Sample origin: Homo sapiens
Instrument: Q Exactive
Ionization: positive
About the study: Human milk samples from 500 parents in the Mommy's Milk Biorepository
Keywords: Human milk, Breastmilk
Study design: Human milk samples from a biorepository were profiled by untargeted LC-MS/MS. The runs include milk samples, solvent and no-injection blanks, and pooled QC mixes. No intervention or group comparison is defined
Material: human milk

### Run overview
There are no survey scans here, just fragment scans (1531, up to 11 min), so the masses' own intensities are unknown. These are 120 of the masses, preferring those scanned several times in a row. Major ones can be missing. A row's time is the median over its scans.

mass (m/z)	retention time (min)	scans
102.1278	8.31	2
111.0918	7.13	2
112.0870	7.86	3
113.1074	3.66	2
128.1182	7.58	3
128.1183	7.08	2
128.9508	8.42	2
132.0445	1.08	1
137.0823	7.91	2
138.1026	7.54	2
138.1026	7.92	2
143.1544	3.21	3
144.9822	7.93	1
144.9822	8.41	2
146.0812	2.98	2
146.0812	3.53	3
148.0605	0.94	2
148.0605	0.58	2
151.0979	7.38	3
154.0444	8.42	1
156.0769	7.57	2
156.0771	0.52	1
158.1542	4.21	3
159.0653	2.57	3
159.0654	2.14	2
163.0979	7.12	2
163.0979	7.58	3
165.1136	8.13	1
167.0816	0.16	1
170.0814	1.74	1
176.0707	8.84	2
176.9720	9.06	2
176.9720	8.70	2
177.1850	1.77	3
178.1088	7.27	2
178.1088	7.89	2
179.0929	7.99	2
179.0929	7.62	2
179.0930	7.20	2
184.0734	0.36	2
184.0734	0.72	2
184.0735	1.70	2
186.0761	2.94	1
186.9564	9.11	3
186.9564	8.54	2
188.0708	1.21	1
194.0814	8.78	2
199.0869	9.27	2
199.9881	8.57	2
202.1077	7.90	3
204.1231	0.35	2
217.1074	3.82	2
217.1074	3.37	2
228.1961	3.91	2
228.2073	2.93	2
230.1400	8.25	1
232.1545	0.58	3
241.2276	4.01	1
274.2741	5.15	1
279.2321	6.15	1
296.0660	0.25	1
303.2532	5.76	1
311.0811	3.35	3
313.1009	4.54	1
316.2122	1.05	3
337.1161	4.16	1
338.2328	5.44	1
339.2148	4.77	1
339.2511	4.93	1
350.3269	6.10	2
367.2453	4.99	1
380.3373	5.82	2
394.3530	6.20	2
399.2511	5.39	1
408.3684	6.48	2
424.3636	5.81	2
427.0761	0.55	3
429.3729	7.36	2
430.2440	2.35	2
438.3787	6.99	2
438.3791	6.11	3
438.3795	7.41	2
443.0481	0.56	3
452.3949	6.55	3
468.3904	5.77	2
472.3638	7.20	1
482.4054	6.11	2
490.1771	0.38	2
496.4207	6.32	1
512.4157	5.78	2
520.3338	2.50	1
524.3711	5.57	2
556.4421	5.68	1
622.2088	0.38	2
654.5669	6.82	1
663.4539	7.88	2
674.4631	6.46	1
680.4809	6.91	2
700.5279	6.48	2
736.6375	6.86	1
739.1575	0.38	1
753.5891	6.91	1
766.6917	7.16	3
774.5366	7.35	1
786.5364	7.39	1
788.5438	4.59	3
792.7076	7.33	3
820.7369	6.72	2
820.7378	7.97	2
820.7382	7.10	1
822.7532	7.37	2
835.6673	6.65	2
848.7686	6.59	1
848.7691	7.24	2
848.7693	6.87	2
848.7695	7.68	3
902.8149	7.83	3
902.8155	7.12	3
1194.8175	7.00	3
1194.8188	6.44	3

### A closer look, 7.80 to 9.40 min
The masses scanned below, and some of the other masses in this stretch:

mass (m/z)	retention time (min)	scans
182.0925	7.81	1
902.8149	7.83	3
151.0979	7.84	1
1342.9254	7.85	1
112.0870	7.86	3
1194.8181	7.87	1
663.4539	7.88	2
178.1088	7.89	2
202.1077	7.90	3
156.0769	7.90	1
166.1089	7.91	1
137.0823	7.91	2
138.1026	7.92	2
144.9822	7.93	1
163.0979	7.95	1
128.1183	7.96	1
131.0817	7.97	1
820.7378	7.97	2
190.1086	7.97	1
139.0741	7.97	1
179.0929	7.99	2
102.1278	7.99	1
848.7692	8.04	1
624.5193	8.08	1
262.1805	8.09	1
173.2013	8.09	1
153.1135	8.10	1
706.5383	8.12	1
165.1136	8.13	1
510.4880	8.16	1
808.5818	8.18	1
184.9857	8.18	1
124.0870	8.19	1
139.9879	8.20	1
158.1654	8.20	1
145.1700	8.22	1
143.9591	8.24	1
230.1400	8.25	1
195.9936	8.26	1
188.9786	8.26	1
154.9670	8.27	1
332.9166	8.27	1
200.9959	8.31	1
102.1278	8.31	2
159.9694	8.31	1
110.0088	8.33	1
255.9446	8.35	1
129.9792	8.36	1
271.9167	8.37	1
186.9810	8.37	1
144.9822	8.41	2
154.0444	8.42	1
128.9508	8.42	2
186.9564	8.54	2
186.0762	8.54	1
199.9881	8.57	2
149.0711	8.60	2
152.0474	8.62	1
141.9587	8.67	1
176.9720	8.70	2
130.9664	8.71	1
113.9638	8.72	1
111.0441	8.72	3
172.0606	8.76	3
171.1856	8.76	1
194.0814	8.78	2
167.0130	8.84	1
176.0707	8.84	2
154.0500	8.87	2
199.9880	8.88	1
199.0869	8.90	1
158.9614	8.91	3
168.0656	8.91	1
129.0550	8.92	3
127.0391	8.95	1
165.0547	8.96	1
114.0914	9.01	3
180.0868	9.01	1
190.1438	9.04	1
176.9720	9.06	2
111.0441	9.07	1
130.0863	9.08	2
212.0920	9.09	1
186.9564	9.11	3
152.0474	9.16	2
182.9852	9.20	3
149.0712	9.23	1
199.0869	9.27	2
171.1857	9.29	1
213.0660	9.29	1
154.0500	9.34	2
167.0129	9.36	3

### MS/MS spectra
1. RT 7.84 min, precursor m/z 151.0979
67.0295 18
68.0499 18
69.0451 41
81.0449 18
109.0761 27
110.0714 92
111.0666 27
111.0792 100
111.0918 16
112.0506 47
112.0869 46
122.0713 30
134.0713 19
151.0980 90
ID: Composition C7H11N4+; not identified further.
Annotated peaks: 67.0295 C3H3N2+ (C4H8N2 lost); 68.0499 C4H6N+ (C3H5N3 lost); 69.0451 C3H5N2+ (C4H6N2 lost); 81.0449 C4H5N2+ (C3H6N2 lost); 109.0761 C6H9N2+ (CH2N2 lost); 110.0714 C5H8N3+ (C2H3N lost); 111.0666 C4H7N4+ (C3H4 lost); 111.0918 C6H11N2+ (CN2 lost); 112.0869 C5H10N3+ (C2HN lost); 122.0713 C6H8N3+ (CH3N lost); 134.0713 C7H8N3+ (NH3 lost); 151.0980 C7H11N4+ (precursor)

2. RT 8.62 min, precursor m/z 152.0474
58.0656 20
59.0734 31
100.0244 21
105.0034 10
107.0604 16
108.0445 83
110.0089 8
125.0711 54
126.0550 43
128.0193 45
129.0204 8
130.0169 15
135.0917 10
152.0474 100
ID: Small ions: 108.0445 C6H6NO+, 58.0656 C3H8N+.

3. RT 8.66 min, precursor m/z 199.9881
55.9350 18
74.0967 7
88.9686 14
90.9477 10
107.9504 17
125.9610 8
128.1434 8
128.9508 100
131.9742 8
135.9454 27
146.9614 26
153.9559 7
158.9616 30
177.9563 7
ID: Reads as inorganic or metal-containing ion.

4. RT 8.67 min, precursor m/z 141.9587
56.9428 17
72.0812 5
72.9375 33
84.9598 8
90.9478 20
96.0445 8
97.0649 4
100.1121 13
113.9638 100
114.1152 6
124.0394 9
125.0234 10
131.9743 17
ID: Reads as inorganic or metal-containing ion.

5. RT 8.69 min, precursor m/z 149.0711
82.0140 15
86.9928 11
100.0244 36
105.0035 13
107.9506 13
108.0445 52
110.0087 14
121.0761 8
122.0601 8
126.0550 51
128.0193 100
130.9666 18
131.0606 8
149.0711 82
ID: Composition C8H9N2O+; not identified further. This scan alone may not settle the call. Some main peaks are unassigned, so the spectrum may be mixed.

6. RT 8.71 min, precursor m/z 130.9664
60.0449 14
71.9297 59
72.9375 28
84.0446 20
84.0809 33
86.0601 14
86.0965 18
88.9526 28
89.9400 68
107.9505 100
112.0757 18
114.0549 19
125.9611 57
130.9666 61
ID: Reads as iron adduct ion (FeC2H5NO2+).

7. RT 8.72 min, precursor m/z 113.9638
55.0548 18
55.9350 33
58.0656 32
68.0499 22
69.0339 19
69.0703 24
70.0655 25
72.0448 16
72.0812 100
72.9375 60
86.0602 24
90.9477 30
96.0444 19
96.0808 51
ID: Reads as iron adduct ion (FeC2H4NO+). This scan alone may not settle the call.

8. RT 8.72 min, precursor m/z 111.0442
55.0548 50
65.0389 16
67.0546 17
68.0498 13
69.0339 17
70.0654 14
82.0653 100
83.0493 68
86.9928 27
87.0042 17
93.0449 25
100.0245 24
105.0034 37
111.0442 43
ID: Precursor loses CO to 83.0493, C2H2O to 69.0339, CO2 to 67.0546, CH2O2 to 65.0389. Small ions: 83.0493 C5H7O+, 69.0339 C4H5O+, 67.0546 C5H7+, 65.0389 C5H5+.

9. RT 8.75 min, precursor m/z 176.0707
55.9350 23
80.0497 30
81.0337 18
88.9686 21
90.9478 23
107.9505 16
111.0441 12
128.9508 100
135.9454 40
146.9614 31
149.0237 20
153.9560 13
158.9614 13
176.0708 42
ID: Tentative composition C10H10NO2+. May be an in-source fragment. Some main peaks are unassigned, so the spectrum may be mixed.

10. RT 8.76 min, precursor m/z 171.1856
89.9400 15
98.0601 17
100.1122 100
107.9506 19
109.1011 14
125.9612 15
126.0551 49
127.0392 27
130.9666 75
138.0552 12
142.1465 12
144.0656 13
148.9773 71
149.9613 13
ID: Ion C10H23N2+, likely [M+H]+ of C10H22N2; structure open. Some main peaks are unassigned, so the spectrum may be mixed.

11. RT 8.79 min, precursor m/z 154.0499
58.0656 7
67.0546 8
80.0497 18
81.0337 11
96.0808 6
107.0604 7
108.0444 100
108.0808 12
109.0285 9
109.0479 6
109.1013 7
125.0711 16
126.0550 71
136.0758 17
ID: Ion C7H8NO3+, likely [M+H]+ of C7H7NO3; structure open.
Annotated peaks: 67.0546 C5H7+ (C2HNO3 lost); 80.0497 C5H6N+ (C2H2O3 lost); 81.0337 C5H5O+ (C2H3NO2 lost); 108.0444 C6H6NO+ (CH2O2 lost); 109.0285 C6H5O2+ (CH3NO lost); 126.0550 C6H8NO2+ (CO lost)

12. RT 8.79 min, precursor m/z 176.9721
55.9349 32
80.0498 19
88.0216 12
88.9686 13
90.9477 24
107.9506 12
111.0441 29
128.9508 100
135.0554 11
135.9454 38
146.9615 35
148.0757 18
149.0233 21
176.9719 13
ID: Reads as inorganic or metal-containing ion.

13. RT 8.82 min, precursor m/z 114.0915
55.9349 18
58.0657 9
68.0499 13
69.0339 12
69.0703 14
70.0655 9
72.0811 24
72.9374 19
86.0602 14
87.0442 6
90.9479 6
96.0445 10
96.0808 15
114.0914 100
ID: Composition C6H12NO+; not identified further. This scan alone may not settle the call.
Candidates, with the chance of each: 23% Leucine, CC(C)CC(N)C(=O)O as [M+H-H2O]+; 5% Caprolactam, OC1=NCCCCC1 as [M+H]+; 3% 3-(aziridin-1-yl)butan-2-one, CC(=O)C(C)N1CC1 as [M+H]+; 69% other
Annotated peaks: 58.0657 C3H8N+ (C3H4O lost); 68.0499 C4H6N+ (C2H6O lost); 69.0339 C4H5O+ (C2H7N lost); 69.0703 C5H9+ (CH3NO lost); 70.0655 C4H8N+ (C2H4O lost); 72.0811 C4H10N+ (C2H2O lost); 86.0602 C4H8NO+ (C2H4 lost); 96.0808 C6H10N+ (H2O lost); 114.0914 C6H12NO+ (precursor)

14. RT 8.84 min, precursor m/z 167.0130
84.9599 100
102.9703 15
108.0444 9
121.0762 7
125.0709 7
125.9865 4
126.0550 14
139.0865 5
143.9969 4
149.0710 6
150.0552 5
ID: Reads as calcium adduct ion (CaC5H7N2O2+).

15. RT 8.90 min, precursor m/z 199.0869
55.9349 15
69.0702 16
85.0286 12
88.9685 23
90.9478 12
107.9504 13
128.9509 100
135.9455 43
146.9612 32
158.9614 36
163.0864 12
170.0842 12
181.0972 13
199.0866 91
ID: Tentative composition C12H11N2O+. Another ion of the same compound would help confirm this. Some main peaks are unassigned, so the spectrum may be mixed.

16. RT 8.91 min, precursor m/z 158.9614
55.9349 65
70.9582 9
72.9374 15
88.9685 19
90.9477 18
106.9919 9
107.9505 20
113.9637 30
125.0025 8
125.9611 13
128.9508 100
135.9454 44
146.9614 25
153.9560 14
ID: Reads as salt cluster ion.

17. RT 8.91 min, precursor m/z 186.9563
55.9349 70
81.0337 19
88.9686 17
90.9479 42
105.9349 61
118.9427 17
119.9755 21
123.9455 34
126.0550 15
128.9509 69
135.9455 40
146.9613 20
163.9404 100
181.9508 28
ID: Reads as inorganic or metal-containing ion.

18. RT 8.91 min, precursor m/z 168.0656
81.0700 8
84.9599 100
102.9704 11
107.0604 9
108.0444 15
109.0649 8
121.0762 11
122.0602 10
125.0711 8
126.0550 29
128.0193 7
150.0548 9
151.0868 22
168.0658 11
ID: Tentative composition C8H10NO3+. Some main peaks are unassigned, so the spectrum may be mixed.

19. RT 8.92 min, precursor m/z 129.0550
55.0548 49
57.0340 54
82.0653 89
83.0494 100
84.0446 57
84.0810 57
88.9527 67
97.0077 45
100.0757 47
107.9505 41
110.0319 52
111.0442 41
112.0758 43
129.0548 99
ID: Precursor loses H2O to 111.0442, CH2O2 to 83.0494, C2H2O3 to 55.0548. Small ions: 111.0442 C6H7O2+, 84.0446 C4H6NO+, 83.0494 C5H7O+. Commonly read as 84.0446 (glutamate or glutamine fragment), though other structures fit.

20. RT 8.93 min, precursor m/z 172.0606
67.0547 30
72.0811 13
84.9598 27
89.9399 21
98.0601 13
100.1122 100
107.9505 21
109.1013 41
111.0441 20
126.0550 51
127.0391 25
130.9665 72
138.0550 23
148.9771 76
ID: Tentative composition C7H10NO4+. This scan alone may not settle the call. Some main peaks are unassigned, so the spectrum may be mixed.

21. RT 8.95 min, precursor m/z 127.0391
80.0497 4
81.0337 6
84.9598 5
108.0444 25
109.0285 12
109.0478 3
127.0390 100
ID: Composition C6H7O3+; not identified further.

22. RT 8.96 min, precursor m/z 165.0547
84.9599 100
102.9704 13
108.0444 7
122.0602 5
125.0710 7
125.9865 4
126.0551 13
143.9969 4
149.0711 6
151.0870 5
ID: Small ions: 108.0444 C6H6NO+.

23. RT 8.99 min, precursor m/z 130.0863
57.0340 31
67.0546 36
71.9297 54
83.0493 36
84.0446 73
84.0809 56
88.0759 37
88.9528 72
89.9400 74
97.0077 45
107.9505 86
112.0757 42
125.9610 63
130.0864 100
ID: Ion C6H12NO2+, likely [M+H]+ of C6H11NO2; structure open.
Annotated peaks: 57.0340 C3H5O+ (C3H7NO lost); 67.0546 C5H7+ (CH5NO2 lost); 83.0493 C5H7O+ (CH5NO lost); 84.0446 C4H6NO+ (C2H6O lost); 84.0809 C5H10N+ (CH2O2 lost); 88.0759 C4H10NO+ (C2H2O lost); 112.0757 C6H10NO+ (H2O lost); 130.0864 C6H12NO2+ (precursor)

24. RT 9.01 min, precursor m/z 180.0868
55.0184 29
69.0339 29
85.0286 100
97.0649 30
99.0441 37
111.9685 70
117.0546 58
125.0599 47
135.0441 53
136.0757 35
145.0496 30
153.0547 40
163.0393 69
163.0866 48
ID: Tentative composition C6H14NO5+.

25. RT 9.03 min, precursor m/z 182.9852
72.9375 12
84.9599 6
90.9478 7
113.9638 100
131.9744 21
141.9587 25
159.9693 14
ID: Reads as inorganic or metal-containing ion.

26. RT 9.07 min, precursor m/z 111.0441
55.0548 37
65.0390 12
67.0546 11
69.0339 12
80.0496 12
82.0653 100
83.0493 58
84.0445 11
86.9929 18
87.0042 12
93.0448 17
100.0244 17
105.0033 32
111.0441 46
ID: Ion C6H7O2+, likely [M+H]+ of C6H6O2; structure open.

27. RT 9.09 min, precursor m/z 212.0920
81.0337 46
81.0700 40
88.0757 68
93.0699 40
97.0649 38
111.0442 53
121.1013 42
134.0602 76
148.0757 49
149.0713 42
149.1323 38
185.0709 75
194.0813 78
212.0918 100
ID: Ion C10H14NO4+, likely [M+H]+ of C10H13NO4; structure open.
Candidates for C10H13NO4 [M+H]+, with the chance of each: 18% 4-[2-formyl-5-(hydroxymethyl)pyrrol-1-yl]butanoic acid, O=Cc1ccc(CO)n1CCCC(=O)O; 82% other
Annotated peaks: 81.0337 C5H5O+ (C5H9NO3 lost); 81.0700 C6H9+ (C4H5NO4 lost); 88.0757 C4H10NO+ (C6H4O3 lost); 93.0699 C7H9+ (C3H5NO4 lost); 97.0649 C6H9O+ (C4H5NO3 lost); 111.0442 C6H7O2+ (C4H7NO2 lost); 121.1013 C9H13+ (CHNO4 lost); 134.0602 C8H8NO+ (C2H6O3 lost); 148.0757 C9H10NO+ (CH2O2 + H2O lost); 194.0813 C10H12NO3+ (H2O lost); 212.0918 C10H14NO4+ (precursor)

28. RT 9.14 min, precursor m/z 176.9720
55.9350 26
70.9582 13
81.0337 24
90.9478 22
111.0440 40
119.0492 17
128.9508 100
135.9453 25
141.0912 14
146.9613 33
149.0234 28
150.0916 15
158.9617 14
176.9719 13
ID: Reads as inorganic or metal-containing ion.

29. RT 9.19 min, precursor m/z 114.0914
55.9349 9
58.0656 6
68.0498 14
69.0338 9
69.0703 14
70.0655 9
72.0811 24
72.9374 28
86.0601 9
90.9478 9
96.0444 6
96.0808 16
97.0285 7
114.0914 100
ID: Ion C6H12NO+, likely [M+H]+ of C6H11NO; structure open.
Candidates for C6H11NO [M+H]+, with the chance of each: 19% Caprolactam, OC1=NCCCCC1; 5% 3-iminohexan-2-one, CCCC(=N)C(C)=O; 76% other
Annotated peaks: 58.0656 C3H8N+ (C3H4O lost); 68.0498 C4H6N+ (C2H6O lost); 69.0338 C4H5O+ (C2H7N lost); 69.0703 C5H9+ (CH3NO lost); 70.0655 C4H8N+ (C2H4O lost); 72.0811 C4H10N+ (C2H2O lost); 86.0601 C4H8NO+ (C2H4 lost); 96.0808 C6H10N+ (H2O lost); 114.0914 C6H12NO+ (precursor)

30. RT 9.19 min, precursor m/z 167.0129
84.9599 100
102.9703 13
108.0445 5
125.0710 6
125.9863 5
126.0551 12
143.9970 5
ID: Reads as calcium adduct ion (CaC5H7N2O2+).

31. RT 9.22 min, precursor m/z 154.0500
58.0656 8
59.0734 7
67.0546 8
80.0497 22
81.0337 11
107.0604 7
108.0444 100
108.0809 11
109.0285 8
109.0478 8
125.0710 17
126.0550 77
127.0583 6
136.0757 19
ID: Ion C7H8NO3+, likely [M+H]+ of C7H7NO3; structure open.
Annotated peaks: 67.0546 C5H7+ (C2HNO3 lost); 80.0497 C5H6N+ (C2H2O3 lost); 81.0337 C5H5O+ (C2H3NO2 lost); 108.0444 C6H6NO+ (CH2O2 lost); 109.0285 C6H5O2+ (CH3NO lost); 126.0550 C6H8NO2+ (CO lost)

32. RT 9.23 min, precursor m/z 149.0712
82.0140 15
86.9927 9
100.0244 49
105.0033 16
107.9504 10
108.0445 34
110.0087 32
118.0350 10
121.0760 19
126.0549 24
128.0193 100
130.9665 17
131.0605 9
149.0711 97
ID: Composition C8H9N2O+; not identified further. This scan alone may not settle the call. Some main peaks are unassigned, so the spectrum may be mixed.

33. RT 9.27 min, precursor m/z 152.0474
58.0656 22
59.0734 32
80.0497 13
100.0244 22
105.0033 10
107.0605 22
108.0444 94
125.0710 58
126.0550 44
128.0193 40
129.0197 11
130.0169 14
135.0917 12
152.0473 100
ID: Tentative composition C6H11KNO+. Another ion of the same compound would help confirm this. Some main peaks are unassigned, so the spectrum may be mixed.

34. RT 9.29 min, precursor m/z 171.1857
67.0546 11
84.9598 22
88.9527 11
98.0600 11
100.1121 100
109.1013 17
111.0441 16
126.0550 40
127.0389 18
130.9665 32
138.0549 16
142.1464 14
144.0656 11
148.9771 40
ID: Ion C10H23N2+, likely [M+H]+ of C10H22N2; structure open. Some main peaks are unassigned, so the spectrum may be mixed.

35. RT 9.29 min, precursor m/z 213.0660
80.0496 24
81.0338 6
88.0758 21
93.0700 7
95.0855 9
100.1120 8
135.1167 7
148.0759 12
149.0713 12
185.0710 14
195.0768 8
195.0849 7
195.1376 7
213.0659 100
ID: Tentative composition C12H9N2O2+.

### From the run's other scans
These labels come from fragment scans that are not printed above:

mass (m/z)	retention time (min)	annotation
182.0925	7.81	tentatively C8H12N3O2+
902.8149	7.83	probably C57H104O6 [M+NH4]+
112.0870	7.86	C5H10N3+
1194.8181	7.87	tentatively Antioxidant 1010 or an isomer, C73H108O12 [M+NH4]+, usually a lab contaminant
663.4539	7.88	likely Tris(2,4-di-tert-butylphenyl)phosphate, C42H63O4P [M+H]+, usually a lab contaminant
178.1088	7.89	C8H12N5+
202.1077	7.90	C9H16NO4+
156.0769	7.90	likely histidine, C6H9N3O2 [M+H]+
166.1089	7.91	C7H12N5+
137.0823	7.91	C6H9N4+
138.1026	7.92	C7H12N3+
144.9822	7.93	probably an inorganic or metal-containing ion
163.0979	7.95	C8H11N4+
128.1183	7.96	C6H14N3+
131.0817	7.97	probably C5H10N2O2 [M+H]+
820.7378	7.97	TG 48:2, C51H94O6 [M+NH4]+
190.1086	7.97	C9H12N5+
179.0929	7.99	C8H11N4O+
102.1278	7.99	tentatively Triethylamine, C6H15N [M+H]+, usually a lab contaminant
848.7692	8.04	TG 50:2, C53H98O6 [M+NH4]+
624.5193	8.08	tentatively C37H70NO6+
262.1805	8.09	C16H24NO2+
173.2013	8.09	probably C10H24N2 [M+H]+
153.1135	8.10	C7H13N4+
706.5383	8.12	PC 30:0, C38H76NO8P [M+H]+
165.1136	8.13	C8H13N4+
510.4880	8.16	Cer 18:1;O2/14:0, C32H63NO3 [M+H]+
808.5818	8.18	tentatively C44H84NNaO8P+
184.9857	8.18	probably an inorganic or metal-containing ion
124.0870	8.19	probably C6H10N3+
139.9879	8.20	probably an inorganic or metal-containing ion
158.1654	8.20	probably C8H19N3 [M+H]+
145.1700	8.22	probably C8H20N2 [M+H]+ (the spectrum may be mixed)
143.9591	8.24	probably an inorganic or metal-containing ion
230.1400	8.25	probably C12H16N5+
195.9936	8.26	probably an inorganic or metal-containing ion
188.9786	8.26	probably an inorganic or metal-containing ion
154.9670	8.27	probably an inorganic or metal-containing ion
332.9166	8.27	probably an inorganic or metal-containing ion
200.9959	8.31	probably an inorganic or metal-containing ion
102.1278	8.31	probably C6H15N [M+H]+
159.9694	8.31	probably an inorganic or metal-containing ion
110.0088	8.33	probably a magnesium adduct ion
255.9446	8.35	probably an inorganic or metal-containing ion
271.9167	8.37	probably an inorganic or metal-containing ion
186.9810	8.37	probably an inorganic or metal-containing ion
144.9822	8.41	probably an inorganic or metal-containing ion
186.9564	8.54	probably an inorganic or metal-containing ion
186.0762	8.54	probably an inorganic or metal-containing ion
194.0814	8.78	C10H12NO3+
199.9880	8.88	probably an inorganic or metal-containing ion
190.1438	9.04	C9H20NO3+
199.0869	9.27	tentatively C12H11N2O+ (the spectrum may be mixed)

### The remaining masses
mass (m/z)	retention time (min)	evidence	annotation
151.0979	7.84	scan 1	C7H11N4+
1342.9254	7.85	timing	probably [2M+NH4]+ of the molecule that gives 663.4539 (likely Tris(2,4-di-tert-butylphenyl)phosphate), usually a lab contaminant
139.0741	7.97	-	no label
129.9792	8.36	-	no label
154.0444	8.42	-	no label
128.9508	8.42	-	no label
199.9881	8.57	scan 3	probably an inorganic or metal-containing ion
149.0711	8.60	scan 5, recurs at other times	probably C8H9N2O+ (the spectrum may be mixed) (perhaps background, or a peak's tail)
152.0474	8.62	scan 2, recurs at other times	no label (perhaps background, or a peak's tail)
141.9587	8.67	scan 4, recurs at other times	probably an inorganic or metal-containing ion (perhaps background, or a peak's tail)
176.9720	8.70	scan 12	probably an inorganic or metal-containing ion
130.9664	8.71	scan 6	probably an iron adduct ion
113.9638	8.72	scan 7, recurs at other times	probably an iron adduct ion (perhaps background, or a peak's tail)
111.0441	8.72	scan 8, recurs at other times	no label (perhaps background, or a peak's tail)
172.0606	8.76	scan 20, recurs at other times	tentatively C7H10NO4+ (the spectrum may be mixed) (perhaps background, or a peak's tail)
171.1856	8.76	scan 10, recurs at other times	probably C10H22N2 [M+H]+ (the spectrum may be mixed) (perhaps background, or a peak's tail)
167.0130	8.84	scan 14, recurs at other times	probably a calcium adduct ion (perhaps background, or a peak's tail)
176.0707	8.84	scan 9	tentatively C10H10NO2+ (the spectrum may be mixed)
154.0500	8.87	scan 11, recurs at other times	probably C7H7NO3 [M+H]+ (perhaps background, or a peak's tail)
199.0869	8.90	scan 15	tentatively C12H11N2O+ (the spectrum may be mixed)
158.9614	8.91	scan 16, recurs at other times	probably a salt cluster ion (perhaps background, or a peak's tail)
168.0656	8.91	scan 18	tentatively C8H10NO3+ (the spectrum may be mixed)
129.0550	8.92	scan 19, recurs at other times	no label (perhaps background, or a peak's tail)
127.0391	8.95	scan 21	probably C6H7O3+
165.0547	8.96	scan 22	no label
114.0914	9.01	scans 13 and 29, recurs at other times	probably C6H11NO [M+H]+ (perhaps background, or a peak's tail)
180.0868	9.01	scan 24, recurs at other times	tentatively C6H14NO5+ (perhaps background, or a peak's tail)
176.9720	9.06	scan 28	probably an inorganic or metal-containing ion
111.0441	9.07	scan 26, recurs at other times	probably C6H6O2 [M+H]+ (perhaps background, or a peak's tail)
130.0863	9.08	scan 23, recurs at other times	probably C6H11NO2 [M+H]+ (perhaps background, or a peak's tail)
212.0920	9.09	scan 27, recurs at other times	probably C10H13NO4 [M+H]+ (perhaps background, or a peak's tail)
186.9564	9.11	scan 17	probably an inorganic or metal-containing ion
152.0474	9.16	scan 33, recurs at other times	tentatively C6H11KNO+ (the spectrum may be mixed) (perhaps background, or a peak's tail)
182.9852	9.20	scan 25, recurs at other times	probably an inorganic or metal-containing ion (perhaps background, or a peak's tail)
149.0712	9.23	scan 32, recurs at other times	probably C8H9N2O+ (the spectrum may be mixed) (perhaps background, or a peak's tail)
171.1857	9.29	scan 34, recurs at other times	probably C10H22N2 [M+H]+ (the spectrum may be mixed) (perhaps background, or a peak's tail)
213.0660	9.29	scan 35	tentatively C12H9N2O2+
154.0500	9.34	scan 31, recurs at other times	probably C7H7NO3 [M+H]+ (perhaps background, or a peak's tail)
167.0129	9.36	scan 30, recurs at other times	probably a calcium adduct ion (perhaps background, or a peak's tail)

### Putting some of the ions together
- At 7.88 min, 2 masses probably come from one molecule, likely Tris(2,4-di-tert-butylphenyl)phosphate (C42H63O4P), usually a lab contaminant: 663.4539 [M+H]+ and 1342.9254 [2M+NH4]+.